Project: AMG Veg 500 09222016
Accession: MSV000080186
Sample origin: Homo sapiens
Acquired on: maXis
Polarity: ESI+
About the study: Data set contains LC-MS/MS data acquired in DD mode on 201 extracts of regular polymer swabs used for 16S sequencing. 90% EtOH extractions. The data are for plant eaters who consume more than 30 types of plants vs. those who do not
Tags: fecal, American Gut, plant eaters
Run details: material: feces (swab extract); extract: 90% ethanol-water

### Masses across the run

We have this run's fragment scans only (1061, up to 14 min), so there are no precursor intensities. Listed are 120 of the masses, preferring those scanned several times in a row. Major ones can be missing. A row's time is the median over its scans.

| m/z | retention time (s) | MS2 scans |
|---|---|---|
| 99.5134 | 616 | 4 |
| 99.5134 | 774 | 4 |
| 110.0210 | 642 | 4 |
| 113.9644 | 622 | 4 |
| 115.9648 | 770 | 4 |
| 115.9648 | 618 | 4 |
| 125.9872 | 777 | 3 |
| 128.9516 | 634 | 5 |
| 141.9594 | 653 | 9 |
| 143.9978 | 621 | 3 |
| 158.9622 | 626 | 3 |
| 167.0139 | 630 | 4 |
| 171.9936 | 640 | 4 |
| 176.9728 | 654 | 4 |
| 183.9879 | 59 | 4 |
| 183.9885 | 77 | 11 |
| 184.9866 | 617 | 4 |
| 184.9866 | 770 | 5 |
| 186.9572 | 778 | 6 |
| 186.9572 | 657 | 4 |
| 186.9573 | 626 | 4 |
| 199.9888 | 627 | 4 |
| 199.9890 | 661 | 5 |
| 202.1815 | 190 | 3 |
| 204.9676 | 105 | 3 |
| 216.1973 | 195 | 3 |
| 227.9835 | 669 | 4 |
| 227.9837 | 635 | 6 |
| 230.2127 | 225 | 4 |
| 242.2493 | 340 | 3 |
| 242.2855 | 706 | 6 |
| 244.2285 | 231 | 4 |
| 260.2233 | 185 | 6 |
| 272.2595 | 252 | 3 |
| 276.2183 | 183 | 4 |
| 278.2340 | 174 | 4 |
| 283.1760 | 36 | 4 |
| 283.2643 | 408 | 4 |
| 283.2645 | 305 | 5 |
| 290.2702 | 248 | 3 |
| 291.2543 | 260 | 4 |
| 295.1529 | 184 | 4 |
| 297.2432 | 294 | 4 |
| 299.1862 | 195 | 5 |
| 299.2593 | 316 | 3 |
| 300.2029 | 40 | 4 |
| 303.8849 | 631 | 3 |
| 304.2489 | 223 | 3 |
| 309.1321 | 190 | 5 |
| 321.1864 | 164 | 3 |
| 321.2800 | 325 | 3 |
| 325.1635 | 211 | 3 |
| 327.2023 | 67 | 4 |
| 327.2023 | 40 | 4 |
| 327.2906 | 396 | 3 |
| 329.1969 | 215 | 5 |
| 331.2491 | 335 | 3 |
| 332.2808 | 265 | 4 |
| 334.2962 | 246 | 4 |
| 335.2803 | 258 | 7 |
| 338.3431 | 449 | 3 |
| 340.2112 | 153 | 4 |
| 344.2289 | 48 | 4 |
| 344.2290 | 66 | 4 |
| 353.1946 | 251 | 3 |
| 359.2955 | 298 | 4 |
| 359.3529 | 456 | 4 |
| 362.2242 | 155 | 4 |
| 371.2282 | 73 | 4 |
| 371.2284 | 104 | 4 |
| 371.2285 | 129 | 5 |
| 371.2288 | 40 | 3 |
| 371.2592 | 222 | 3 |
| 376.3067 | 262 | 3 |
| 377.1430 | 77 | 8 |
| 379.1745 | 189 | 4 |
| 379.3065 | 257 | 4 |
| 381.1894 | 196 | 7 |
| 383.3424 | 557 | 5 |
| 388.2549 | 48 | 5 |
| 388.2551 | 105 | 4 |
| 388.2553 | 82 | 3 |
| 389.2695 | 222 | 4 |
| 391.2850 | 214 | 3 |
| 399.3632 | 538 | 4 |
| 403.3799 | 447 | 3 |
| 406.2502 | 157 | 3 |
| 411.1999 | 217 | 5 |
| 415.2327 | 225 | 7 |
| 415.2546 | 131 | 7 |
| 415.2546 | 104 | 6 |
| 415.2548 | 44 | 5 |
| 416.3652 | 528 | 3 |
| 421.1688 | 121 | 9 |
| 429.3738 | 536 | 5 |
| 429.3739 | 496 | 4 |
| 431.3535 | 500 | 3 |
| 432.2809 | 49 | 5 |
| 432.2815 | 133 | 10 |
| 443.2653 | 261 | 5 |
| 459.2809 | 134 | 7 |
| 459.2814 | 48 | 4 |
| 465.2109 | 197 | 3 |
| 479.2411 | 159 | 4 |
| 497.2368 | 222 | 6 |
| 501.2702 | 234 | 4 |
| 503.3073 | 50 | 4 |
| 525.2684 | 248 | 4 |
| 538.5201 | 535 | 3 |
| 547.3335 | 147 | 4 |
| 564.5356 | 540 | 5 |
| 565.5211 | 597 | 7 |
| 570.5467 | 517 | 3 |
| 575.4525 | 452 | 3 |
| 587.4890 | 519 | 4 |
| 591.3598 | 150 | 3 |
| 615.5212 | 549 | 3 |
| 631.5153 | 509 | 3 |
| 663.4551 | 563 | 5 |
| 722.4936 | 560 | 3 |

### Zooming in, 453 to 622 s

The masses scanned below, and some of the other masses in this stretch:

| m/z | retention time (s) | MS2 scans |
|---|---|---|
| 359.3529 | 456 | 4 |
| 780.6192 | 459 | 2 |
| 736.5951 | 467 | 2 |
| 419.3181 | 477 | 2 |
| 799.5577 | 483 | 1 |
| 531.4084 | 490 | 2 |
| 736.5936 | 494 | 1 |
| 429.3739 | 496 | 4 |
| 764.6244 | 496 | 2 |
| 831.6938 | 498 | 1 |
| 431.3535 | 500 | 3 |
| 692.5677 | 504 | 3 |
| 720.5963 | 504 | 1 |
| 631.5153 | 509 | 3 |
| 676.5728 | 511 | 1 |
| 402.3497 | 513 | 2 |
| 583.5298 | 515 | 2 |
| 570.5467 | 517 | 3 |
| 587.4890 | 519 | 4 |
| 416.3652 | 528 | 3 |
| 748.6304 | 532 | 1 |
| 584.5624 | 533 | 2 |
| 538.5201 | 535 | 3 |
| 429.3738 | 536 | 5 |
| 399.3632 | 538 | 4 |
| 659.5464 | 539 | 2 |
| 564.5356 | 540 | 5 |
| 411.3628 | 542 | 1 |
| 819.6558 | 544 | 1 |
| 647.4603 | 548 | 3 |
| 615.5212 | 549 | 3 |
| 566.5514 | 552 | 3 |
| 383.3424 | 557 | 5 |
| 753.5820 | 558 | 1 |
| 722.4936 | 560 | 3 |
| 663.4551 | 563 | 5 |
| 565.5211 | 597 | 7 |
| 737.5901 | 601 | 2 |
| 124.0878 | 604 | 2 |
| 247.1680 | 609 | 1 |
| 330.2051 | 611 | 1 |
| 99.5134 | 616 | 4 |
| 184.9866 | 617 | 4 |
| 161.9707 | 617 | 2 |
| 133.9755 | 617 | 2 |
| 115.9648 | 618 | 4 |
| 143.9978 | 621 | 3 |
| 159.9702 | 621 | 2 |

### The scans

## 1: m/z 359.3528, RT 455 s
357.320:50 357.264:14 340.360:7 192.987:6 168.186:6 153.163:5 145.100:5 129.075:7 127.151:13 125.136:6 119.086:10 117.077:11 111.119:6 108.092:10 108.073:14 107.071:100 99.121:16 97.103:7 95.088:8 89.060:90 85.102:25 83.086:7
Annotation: Ion C22H47O3+, likely [M+H]+ of C22H46O3; structure open. A better scan would help confirm this. Confidence 0.88.
Structure candidates for C22H46O3 [M+H]+, most likely first:
- 2-(2-octadecoxyethoxy)ethanol, CCCCCCCCCCCCCCCCCCOCCOCCO, p=0.39
- 2-[2-(16-methylheptadecoxy)ethoxy]ethanol, CC(C)CCCCCCCCCCCCCCCOCCOCCO, p=0.04
- other, p=0.57
Peaks:
- 83.086 C6H11+
- 85.102 C6H13+
- 107.071 C4H11O3+

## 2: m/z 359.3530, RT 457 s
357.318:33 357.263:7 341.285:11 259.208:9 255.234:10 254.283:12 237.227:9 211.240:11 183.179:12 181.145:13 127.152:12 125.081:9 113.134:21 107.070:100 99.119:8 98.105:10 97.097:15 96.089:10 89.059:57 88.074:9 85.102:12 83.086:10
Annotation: Best ion formula, uncertain: C22H47O3+. A better scan would help confirm this.

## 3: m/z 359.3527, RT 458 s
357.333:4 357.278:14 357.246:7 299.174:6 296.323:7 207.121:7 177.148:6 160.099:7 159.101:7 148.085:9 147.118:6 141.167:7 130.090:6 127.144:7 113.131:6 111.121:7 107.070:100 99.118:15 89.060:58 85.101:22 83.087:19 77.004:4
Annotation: Ion C22H47O3+, likely [M+H]+ of C22H46O3; structure open. A better scan would help confirm this. Confidence 0.83.
Structure candidates for C22H46O3 [M+H]+, most likely first:
- 2-(2-octadecoxyethoxy)ethanol, CCCCCCCCCCCCCCCCCCOCCOCCO, p=0.39
- 2-[2-(16-methylheptadecoxy)ethoxy]ethanol, CC(C)CCCCCCCCCCCCCCCOCCOCCO, p=0.04
- other, p=0.57
Peaks:
- 83.087 C6H11+
- 85.101 C6H13+
- 99.118 C7H15+
- 107.070 C4H11O3+

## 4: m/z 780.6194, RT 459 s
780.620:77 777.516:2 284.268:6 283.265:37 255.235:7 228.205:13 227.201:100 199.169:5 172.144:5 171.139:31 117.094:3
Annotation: Best ion formula, uncertain: C42H86NO11+. Confidence 0.57.
Structure candidates for C42H82O11 [M+NH4]+, most likely first:
- CCCCCCCCCCCCCC(=O)OCCOCCOCCOCCOCCOCCOCCOCCOC(=O)CCCCCCCCCCC (in silico), p=0.14
- other, p=0.86
Peaks:
- 171.139 C10H19O2+
- 227.201 C14H27O2+
- 283.265 C18H35O2+
- 780.620 C42H86NO11+ precursor

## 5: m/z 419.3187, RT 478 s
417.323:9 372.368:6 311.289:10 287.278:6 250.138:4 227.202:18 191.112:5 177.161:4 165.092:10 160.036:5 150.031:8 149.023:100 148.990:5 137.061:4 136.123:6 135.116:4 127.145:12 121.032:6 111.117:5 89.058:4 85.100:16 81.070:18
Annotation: Low-mass fragments fit 111.117 C8H15+, 81.070 C6H9+. Tentative formulas, best first: C23H47O4S+, score 0.19. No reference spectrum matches.

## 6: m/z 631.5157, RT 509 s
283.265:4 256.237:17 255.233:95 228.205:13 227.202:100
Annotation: Tentative formulas, best first: C36H71O8+, score 0.41. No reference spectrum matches.

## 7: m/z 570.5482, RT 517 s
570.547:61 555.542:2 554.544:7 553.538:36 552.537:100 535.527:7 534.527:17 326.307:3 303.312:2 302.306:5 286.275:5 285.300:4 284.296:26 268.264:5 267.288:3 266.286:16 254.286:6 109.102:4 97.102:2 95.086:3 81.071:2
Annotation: A weak lead: Cer 35:0;O3, C35H71NO4, [M+H]+. Confidence 0.52.
Peaks:
- 254.286 C17H36N+
- 266.286 C18H36N+
- 268.264 C17H34NO+
- 284.296 C18H38NO+
- 286.275 C17H36NO2+
- 302.306 C18H40NO2+
- 534.527 C35H68NO2+
- 552.537 C35H70NO3+
- 570.547 C35H72NO4+ precursor

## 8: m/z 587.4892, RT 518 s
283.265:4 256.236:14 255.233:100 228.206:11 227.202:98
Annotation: Best ion formula, uncertain: C34H67O7+. Confidence 0.90.
Peaks:
- 227.202 C14H27O2+
- 255.233 C16H31O2+

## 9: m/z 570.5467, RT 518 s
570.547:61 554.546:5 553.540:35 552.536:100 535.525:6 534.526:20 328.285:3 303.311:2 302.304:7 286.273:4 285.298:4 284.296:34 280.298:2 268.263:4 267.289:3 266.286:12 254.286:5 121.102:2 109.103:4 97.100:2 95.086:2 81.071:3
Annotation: A weak lead: Cer 35:0;O3, C35H71NO4, [M+H]+. Confidence 0.52.
Peaks:
- 254.286 C17H36N+
- 266.286 C18H36N+
- 284.296 C18H38NO+
- 534.526 C35H68NO2+
- 552.536 C35H70NO3+
- 570.547 C35H72NO4+ precursor

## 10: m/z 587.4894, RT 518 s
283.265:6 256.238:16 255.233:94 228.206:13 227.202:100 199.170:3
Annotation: Best ion formula, uncertain: C34H67O7+. Confidence 0.90.
Peaks:
- 227.202 C14H27O2+
- 255.233 C16H31O2+
- 283.265 C18H35O2+

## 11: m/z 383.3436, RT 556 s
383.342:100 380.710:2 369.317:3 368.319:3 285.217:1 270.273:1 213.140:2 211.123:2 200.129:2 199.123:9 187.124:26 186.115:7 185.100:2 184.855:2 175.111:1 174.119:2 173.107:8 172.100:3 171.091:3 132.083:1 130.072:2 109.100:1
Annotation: Best ion formula, uncertain: C26H43N2+. Confidence 0.82.
Peaks:
- 172.100 C11H12N2+•
- 173.107 C11H13N2+
- 186.115 C12H14N2+•
- 187.124 C12H15N2+
- 199.123 C13H15N2+
- 213.140 C14H17N2+
- 368.319 C25H40N2+•
- 383.342 C26H43N2+ precursor

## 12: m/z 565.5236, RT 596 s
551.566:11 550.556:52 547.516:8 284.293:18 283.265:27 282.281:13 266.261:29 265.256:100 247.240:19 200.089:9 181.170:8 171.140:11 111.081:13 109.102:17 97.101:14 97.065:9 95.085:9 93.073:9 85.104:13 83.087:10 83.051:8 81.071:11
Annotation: Low-mass fragments fit 109.102 C8H13+, 97.101 C7H13+, 95.085 C7H11+, 81.071 C6H9+. No formula scored well. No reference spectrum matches.

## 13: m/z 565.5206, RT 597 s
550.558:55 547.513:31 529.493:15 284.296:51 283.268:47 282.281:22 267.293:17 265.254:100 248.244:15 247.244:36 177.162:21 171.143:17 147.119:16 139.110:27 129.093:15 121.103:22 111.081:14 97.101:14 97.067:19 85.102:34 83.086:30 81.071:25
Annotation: Best ion formula, uncertain: C36H69O4+. Much of the strong signal is not assigned to this ion.

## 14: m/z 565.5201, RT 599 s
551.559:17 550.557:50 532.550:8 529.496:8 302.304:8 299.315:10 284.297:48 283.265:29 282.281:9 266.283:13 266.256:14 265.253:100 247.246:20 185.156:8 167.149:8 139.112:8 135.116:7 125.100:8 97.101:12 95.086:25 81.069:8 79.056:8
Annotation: The ion is C36H69O4+. A better scan would help confirm this. Confidence 0.98.
Peaks:
- 95.086 C7H11+
- 97.101 C7H13+
- 139.112 C9H15O+
- 185.156 C11H21O2+
- 265.253 C18H33O+
- 283.265 C18H35O2+

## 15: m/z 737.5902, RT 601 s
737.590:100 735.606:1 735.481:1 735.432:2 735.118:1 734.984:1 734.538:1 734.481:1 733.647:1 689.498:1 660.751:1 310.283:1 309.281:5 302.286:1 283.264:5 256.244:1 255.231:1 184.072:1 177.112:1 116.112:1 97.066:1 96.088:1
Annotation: Low-mass fragments fit 97.066 C6H9O+. No formula scored well. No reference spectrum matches.

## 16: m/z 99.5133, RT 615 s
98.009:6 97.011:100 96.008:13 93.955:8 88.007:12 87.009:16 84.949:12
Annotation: No formula scored well. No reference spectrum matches.

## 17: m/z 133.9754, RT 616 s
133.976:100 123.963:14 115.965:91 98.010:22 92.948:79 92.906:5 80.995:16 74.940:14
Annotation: Likely inorganic or metal-containing ion. Confidence 0.80.

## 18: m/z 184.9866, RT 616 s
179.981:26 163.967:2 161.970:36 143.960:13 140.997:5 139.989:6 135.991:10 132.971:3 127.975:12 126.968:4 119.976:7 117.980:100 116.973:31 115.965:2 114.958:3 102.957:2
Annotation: Likely inorganic or metal-containing ion. Confidence 0.80.

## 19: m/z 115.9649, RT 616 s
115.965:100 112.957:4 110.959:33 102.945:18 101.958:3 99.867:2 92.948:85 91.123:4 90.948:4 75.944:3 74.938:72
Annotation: Likely inorganic or metal-containing ion. Confidence 0.80.

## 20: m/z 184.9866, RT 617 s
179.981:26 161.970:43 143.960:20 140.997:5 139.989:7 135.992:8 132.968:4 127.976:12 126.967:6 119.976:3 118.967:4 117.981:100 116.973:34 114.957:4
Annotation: Likely inorganic or metal-containing ion. Confidence 0.80.

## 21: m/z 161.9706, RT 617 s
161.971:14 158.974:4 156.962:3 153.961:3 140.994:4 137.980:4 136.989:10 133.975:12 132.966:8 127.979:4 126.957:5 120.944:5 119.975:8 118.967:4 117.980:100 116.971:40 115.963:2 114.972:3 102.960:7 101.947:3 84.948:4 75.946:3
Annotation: Likely inorganic or metal-containing ion. Confidence 0.80.

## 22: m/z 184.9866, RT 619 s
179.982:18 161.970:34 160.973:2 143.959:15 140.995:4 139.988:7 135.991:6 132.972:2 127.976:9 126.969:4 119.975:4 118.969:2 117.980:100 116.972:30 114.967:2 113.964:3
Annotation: Likely inorganic or metal-containing ion. Confidence 0.80.

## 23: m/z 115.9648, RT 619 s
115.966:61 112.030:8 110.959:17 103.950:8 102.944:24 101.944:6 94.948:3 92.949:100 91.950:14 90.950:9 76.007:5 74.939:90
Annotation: Likely inorganic or metal-containing ion. Confidence 0.80.

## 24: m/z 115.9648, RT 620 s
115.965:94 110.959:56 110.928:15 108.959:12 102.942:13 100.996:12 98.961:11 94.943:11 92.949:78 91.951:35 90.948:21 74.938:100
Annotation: Likely inorganic or metal-containing ion. Confidence 0.80.

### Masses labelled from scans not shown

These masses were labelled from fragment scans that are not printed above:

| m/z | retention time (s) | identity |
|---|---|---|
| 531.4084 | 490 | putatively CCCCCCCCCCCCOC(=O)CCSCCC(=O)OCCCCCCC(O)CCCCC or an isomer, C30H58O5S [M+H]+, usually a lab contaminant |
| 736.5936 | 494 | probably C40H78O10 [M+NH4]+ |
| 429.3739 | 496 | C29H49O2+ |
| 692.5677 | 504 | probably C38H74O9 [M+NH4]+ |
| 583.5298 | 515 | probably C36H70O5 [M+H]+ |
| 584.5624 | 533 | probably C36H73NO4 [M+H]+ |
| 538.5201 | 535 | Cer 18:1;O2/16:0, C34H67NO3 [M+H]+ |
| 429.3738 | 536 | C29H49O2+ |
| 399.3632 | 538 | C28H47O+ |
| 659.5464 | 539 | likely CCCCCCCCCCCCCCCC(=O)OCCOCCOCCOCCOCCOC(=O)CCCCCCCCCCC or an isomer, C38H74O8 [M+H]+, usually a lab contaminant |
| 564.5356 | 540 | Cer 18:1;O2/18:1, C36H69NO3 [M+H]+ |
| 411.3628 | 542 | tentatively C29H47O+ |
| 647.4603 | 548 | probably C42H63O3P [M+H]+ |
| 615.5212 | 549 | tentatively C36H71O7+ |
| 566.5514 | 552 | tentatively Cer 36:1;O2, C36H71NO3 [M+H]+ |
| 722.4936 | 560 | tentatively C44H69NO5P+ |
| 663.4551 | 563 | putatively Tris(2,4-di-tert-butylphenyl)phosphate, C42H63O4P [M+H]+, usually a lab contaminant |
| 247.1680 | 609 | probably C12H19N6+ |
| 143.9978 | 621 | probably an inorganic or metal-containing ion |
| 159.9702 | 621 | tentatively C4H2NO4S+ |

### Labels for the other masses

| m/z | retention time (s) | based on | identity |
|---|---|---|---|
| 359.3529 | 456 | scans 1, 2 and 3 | probably C22H46O3 [M+H]+ |
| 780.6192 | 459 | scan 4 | tentatively C42H86NO11+ |
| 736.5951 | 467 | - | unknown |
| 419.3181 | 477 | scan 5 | unknown |
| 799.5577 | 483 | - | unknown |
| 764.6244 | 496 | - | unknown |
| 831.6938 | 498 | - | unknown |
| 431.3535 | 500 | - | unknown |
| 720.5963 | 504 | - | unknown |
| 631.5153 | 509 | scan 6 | unknown |
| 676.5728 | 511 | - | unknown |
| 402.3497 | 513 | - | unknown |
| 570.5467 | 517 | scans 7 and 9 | tentatively Cer 35:0;O3, C35H71NO4 [M+H]+ |
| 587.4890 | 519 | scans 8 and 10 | tentatively C34H67O7+ |
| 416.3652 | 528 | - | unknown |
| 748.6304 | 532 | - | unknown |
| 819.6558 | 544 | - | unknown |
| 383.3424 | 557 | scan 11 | tentatively C26H43N2+ |
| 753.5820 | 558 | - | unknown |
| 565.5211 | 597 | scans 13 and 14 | tentatively C36H69O4+ (the spectrum may be mixed) |
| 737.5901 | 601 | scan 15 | unknown |
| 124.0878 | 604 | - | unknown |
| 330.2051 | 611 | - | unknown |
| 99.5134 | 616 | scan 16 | unknown |
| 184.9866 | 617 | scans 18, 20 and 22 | probably an inorganic or metal-containing ion |
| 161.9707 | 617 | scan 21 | probably an inorganic or metal-containing ion |
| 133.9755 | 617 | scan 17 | probably an inorganic or metal-containing ion |
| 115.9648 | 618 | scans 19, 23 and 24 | probably an inorganic or metal-containing ion |